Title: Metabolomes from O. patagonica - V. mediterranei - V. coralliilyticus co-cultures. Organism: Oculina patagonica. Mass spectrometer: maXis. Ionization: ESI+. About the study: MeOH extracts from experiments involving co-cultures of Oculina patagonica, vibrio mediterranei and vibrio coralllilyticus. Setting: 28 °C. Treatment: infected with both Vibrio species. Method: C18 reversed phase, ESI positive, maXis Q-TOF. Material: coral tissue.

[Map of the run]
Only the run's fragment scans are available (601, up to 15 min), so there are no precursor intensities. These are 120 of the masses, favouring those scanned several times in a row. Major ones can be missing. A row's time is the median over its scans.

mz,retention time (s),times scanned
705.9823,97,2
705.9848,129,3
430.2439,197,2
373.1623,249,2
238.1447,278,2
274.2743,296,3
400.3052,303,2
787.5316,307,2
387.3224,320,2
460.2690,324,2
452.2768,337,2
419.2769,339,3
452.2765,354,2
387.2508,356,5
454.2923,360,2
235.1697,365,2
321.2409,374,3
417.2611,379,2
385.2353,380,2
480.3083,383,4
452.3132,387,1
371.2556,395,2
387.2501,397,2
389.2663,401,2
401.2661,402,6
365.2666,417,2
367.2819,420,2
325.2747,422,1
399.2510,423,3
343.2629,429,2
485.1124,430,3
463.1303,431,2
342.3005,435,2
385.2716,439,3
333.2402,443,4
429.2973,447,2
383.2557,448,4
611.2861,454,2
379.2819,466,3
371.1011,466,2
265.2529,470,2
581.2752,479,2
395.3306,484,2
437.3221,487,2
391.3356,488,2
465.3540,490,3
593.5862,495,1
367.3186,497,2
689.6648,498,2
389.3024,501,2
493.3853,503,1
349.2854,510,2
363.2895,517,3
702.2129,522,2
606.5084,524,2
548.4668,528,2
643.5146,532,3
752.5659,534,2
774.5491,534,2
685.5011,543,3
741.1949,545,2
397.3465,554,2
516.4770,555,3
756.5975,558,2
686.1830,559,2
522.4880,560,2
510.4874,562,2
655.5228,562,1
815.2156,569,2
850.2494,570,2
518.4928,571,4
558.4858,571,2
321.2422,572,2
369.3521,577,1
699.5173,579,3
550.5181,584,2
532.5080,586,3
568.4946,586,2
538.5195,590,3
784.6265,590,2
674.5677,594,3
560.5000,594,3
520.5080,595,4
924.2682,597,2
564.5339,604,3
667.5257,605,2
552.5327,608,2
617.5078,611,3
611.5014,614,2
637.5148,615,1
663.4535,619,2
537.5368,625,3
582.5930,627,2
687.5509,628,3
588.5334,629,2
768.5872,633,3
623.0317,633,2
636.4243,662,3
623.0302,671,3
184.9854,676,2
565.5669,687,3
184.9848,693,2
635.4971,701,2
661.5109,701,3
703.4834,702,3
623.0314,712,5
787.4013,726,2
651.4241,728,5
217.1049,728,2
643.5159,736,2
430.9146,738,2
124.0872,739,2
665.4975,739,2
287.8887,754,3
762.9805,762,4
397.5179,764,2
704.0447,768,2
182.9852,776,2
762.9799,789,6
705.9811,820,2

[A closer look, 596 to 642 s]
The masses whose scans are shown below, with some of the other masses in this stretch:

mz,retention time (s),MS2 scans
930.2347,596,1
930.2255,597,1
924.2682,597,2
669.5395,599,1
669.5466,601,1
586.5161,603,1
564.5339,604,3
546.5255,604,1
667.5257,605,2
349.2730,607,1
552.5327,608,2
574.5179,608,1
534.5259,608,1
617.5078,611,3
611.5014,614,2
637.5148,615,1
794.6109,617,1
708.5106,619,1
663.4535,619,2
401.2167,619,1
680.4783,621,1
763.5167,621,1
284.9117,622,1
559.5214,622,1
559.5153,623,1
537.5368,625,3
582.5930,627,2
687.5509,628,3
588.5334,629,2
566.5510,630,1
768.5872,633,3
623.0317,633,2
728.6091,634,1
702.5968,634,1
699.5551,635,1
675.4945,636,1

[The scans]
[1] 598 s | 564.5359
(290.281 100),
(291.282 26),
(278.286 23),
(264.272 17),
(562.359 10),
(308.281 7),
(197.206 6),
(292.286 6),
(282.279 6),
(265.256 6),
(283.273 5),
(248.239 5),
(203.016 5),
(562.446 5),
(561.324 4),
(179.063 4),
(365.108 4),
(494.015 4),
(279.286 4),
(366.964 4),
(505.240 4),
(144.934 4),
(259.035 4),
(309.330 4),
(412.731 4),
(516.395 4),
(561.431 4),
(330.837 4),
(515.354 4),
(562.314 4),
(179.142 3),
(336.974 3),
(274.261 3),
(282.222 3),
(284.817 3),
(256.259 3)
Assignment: Ion formula probably C36H70NO3+. Some main peaks are unassigned, so the spectrum may be mixed.

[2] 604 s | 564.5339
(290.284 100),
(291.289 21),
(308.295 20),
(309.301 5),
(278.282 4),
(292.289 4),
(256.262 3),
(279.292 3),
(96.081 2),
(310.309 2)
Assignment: Likely the lipid Cer 36:2;O2 (C36H69NO3, [M+H]+).
Annotated peaks: 290.284 C20H36N+ | 308.295 C20H38NO+

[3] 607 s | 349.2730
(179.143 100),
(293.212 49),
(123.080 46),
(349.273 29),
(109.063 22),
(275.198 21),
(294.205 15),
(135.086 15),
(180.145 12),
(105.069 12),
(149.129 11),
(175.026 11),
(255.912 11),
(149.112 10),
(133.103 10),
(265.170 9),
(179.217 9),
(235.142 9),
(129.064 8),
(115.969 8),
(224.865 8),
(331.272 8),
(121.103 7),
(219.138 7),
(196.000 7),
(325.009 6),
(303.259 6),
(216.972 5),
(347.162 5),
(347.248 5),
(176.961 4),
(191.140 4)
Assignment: The ion is C22H37O3+.
Chance of each structure for C22H36O3 [M+H]+: 12,15-Epoxy-13,14-dimethyleicosa-10,12,14-trienoic acid, CCCCCc1oc(C=CCCCCCCCCC(=O)O)c(C)c1C, p=0.17 | CCCC=Cc1oc(CCCCCCCCCCC(=O)O)c(C)c1C, p=0.12 | none of these, p=0.71
Annotated peaks: 105.069 C8H9+ | 123.080 C8H11O+ | 133.103 C10H13+ | 179.143 C12H19O+ | 219.138 C14H19O2+ | 293.212 C18H29O3+ | 349.273 precursor

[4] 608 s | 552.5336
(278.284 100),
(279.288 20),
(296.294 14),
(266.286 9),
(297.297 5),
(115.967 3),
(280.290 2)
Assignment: Ion C35H70NO3+, likely [M+H]+ of C35H69NO3; structure open. Likely class: Sphingolipids.
Annotated peaks: 266.286 C18H36N+ | 278.284 C19H36N+ | 296.294 C19H38NO+

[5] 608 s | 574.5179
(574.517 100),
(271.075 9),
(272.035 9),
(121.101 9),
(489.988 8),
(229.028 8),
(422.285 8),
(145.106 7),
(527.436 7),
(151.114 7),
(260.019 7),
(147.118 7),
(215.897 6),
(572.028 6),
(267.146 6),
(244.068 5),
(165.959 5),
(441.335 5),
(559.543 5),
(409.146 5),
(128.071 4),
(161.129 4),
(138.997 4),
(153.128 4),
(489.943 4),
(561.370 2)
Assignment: Appears at about the same time as scan 4, and the two masses fit one molecule, C35H69NO3, as [M+H]+ there and [M+Na]+ here. So this ion is probably C35H69NNaO3+.

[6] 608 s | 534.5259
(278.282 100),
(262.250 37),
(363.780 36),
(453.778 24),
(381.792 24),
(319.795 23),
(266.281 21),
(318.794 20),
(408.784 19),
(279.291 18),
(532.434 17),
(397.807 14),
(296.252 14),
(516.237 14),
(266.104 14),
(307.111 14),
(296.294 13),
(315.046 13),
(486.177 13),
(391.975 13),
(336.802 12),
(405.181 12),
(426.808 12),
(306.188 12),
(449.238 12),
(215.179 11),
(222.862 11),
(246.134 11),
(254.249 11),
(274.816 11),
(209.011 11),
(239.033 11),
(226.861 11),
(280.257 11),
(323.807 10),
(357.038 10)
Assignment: Ion formula probably C35H68NO2+. Some main peaks are unassigned, so the spectrum may be mixed.

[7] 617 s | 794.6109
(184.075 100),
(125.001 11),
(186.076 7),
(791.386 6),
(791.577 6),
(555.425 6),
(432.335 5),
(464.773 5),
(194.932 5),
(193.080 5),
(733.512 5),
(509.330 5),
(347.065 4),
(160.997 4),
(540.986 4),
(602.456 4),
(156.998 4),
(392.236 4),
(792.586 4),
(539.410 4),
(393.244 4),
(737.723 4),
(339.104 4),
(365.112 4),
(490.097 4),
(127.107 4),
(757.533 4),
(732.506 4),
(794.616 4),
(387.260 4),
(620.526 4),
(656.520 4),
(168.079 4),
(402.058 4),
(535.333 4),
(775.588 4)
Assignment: A weak lead: PC O-38:5, C46H84NO7P, [M+H]+. A better scan would help confirm this.
Annotated peaks: 125.001 C2H6O4P+ | 186.076 C8H12NO4+ | 393.244 C26H33O3+ | 602.456 C33H65NO6P+

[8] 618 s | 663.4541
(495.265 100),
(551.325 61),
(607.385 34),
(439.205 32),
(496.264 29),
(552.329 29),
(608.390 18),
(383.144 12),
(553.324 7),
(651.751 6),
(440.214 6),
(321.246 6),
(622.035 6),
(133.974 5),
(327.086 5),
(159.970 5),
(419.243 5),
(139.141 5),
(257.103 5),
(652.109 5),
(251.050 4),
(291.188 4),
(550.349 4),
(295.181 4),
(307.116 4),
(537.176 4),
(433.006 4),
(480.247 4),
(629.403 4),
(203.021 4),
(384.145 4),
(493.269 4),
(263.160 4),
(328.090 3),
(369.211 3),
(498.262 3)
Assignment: [M+H]+ of C42H63O4P, probably Tris(2,4-di-tert-butylphenyl)phosphate, CC(C)(C)c1ccc(OP(=O)(Oc2ccc(C(C)(C)C)cc2C(C)(C)C)Oc2ccc(C(C)(C)C)cc2C(C)(C)C)c(C(C)(C)C)c1.
Chance of each structure for C42H63O4P [M+H]+: Tris(2,4-di-tert-butylphenyl)phosphate, CC(C)(C)c1ccc(OP(=O)(Oc2ccc(C(C)(C)C)cc2C(C)(C)C)Oc2ccc(C(C)(C)C)cc2C(C)(C)C)c(C(C)(C)C)c1, p=0.80 | none of these, p=0.20
Annotated peaks: 439.205 C26H32O4P+ | 495.265 C30H40O4P+ | 551.325 C34H48O4P+

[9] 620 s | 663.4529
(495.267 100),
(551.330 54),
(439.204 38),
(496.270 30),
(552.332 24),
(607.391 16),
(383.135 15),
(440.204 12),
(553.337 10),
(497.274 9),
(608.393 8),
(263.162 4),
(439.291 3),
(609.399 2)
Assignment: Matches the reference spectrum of Tris(2,4-di-tert-butylphenyl)phosphate. Formula C42H63O4P, ion [M+H]+, structure CC(C)(C)c1ccc(OP(=O)(Oc2ccc(C(C)(C)C)cc2C(C)(C)C)Oc2ccc(C(C)(C)C)cc2C(C)(C)C)c(C(C)(C)C)c1.
Annotated peaks: 439.204 C26H32O4P+ | 495.267 C30H40O4P+ | 551.330 C34H48O4P+ | 607.391 C38H56O4P+

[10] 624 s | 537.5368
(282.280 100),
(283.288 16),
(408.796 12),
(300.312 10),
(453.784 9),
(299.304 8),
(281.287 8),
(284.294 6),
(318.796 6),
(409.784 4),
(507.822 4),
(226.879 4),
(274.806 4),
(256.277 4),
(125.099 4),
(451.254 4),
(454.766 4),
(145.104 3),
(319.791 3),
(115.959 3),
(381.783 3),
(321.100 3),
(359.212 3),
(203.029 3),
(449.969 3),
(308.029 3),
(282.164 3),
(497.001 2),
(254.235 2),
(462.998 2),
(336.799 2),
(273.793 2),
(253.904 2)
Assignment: Tentatively N-[2-(hexadecanoylamino)ethyl]hexadecanamide, CCCCCCCCCCCCCCCC(=O)NCCNC(=O)CCCCCCCCCCCCCCC or a related isomer (C34H68N2O2, [M+H]+). A better scan would help confirm this.
Annotated peaks: 282.280 C18H36NO+ | 299.304 C18H39N2O+

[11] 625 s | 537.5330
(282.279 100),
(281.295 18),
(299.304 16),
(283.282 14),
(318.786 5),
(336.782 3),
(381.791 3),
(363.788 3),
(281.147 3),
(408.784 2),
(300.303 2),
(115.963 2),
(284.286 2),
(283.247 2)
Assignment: Tentatively N-[2-(hexadecanoylamino)ethyl]hexadecanamide, CCCCCCCCCCCCCCCC(=O)NCCNC(=O)CCCCCCCCCCCCCCC or a related isomer (C34H68N2O2, [M+H]+). A better scan would help confirm this.
Annotated peaks: 281.295 C18H37N2+ | 282.279 C18H36NO+ | 299.304 C18H39N2O+

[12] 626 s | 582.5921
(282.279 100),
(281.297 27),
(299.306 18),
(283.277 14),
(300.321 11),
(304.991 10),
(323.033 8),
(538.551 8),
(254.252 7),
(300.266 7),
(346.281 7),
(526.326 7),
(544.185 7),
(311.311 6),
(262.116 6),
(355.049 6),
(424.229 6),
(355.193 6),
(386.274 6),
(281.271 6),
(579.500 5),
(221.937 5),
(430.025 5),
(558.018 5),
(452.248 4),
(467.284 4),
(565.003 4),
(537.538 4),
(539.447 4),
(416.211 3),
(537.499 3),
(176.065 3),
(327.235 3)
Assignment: Tentatively N-[2-(hexadecanoylamino)ethyl]octadecanamide, CCCCCCCCCCCCCCCCCC(=O)NCCNC(=O)CCCCCCCCCCCCCCC or a related isomer (C36H72N2O2, [M+NH4]+). A better scan would help confirm this.
Annotated peaks: 281.297 C18H37N2+ | 282.279 C18H36NO+ | 283.277 C17H35N2O+ | 299.306 C18H39N2O+ | 300.266 C16H34N3O2+

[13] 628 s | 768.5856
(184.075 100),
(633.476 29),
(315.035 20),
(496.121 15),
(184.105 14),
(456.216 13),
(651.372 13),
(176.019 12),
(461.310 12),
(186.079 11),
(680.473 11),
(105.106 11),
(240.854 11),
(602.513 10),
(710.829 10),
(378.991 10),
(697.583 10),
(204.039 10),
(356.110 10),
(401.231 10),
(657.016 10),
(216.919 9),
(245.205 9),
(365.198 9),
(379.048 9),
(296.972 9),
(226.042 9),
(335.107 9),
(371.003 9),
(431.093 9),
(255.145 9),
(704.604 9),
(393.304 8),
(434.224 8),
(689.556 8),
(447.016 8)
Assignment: Lipid: PC O-36:4 (C44H82NO7P, [M+H]+).
Annotated peaks: 602.513 C38H68NO4+

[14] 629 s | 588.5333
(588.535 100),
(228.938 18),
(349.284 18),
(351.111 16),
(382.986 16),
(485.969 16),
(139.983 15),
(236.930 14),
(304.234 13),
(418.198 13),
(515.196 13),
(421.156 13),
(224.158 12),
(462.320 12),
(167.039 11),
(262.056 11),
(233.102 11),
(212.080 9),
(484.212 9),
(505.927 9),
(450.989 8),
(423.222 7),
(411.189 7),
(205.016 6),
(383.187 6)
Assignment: Ion formula probably C36H71NNaO3+. Another ion of the same compound would help confirm this.

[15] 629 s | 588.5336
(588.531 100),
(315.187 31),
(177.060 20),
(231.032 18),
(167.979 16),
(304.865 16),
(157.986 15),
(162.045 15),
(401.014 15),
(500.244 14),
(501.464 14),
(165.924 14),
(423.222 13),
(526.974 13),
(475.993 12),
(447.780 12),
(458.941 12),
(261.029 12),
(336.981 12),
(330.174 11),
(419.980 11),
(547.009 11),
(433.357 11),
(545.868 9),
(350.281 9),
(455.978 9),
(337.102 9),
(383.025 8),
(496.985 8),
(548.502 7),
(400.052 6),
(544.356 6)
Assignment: Ion formula probably C36H71NNaO3+. Another ion of the same compound would help confirm this.

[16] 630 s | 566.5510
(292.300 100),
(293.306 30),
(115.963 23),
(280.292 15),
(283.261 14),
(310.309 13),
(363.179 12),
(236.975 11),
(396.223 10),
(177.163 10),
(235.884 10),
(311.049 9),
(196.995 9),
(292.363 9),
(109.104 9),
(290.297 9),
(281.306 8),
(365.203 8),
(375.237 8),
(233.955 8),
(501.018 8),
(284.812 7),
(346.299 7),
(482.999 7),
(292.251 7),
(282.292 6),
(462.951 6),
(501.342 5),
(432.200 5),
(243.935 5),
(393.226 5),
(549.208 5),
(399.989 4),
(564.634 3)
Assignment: Ion formula probably C36H72NO3+.
Annotated peaks: 177.163 C13H21+ | 283.261 C18H35O2+ | 292.300 C20H38N+ | 310.309 C20H40NO+

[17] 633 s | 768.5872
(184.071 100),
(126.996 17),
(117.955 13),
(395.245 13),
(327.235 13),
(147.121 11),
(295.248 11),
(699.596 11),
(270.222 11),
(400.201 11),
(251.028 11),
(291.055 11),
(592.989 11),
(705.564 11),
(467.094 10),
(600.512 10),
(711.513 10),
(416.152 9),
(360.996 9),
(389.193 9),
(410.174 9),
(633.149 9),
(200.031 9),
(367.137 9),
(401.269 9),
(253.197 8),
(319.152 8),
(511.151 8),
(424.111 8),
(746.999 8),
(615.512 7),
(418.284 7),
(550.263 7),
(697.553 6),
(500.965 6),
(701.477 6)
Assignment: Ion formula probably C44H83NO7P+.

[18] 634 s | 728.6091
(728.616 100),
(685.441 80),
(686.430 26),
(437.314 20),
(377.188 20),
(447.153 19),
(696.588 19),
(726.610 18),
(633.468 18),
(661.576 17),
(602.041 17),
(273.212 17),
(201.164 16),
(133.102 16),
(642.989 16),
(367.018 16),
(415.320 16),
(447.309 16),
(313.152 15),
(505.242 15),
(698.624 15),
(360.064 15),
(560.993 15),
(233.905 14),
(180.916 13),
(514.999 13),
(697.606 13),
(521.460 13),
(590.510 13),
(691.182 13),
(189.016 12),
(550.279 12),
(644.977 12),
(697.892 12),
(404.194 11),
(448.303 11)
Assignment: Neutral losses: CH4O to 696.588. By mass alone: 133.102 C10H13+.

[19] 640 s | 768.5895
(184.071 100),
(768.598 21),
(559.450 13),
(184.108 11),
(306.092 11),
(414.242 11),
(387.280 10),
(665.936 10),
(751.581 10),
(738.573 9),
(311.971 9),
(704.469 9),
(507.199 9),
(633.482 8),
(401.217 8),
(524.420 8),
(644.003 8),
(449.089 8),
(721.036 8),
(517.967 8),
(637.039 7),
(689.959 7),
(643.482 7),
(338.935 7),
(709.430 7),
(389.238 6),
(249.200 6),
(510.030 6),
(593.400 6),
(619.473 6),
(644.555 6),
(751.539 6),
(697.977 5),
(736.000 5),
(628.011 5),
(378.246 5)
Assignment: [M+H]+ of PC O-36:4, C44H82NO7P (rule-based lipid annotation).
Annotated peaks: 378.246 C25H32NO2+ | 559.450 C32H64O5P+ | 619.473 C34H68O7P+ | 633.482 C35H70O7P+ | 768.598 precursor

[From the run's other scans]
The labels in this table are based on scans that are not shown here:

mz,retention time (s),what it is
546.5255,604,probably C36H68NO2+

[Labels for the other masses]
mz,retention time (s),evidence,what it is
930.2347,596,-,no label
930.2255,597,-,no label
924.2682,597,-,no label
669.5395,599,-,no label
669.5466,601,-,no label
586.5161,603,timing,probably [M+Na]+ of the molecule that gives 564.5339 (likely Cer 36:2;O2)
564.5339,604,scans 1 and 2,"likely Cer 36:2;O2, C36H69NO3 [M+H]+"
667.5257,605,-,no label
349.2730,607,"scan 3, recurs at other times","C22H37O3+ (perhaps background, or a peak's tail)"
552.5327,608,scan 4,probably C35H69NO3 [M+H]+
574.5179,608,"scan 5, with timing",probably [M+Na]+ of the molecule that gives 552.5327 (C35H69NO3)
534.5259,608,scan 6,tentatively C35H68NO2+ (the spectrum may be mixed)
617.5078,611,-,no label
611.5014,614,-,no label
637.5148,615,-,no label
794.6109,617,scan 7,"tentatively PC O-38:5, C46H84NO7P [M+H]+"
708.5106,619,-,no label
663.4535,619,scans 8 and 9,"likely Tris(2,4-di-tert-butylphenyl)phosphate, C42H63O4P [M+H]+, usually a lab contaminant"
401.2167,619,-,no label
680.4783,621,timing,"probably [M+NH4]+ of the molecule that gives 663.4535 (likely Tris(2,4-di-tert-butylphenyl)phosphate), usually a lab contaminant"
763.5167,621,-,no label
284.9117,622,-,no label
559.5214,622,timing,"probably [M+Na]+ of the molecule that gives 537.5368 (tentatively N-[2-(hexadecanoylamino)ethyl]hexadecanamide or an isomer), usually a lab contaminant"
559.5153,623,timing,"probably [M+Na]+ of the molecule that gives 537.5368 (tentatively N-[2-(hexadecanoylamino)ethyl]hexadecanamide or an isomer), usually a lab contaminant"
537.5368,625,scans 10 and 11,"tentatively N-[2-(hexadecanoylamino)ethyl]hexadecanamide or an isomer, C34H68N2O2 [M+H]+, usually a lab contaminant"
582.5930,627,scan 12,"tentatively N-[2-(hexadecanoylamino)ethyl]octadecanamide or an isomer, C36H72N2O2 [M+NH4]+, usually a lab contaminant"
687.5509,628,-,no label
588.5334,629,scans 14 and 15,tentatively C36H71NNaO3+
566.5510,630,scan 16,tentatively C36H72NO3+
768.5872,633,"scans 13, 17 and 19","PC O-36:4, C44H82NO7P [M+H]+"
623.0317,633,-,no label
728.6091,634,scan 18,no label
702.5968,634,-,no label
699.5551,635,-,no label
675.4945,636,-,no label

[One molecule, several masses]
- At 604 s, 2 masses probably come from one molecule, likely Cer 36:2;O2 (C36H69NO3): 564.5339 [M+H]+ and 586.5161 [M+Na]+.
- At 608 s, 2 masses probably come from one molecule, C35H69NO3: 552.5327 [M+H]+ and 574.5179 [M+Na]+.
- At 619 s, 2 masses probably come from one molecule, likely Tris(2,4-di-tert-butylphenyl)phosphate (C42H63O4P), usually a lab contaminant: 663.4535 [M+H]+ and 680.4783 [M+NH4]+.
- At 625 s, 3 masses probably come from one molecule, tentatively N-[2-(hexadecanoylamino)ethyl]hexadecanamide or an isomer (C34H68N2O2), usually a lab contaminant: 537.5368 [M+H]+, 559.5153 [M+Na]+ and 559.5214 [M+Na]+.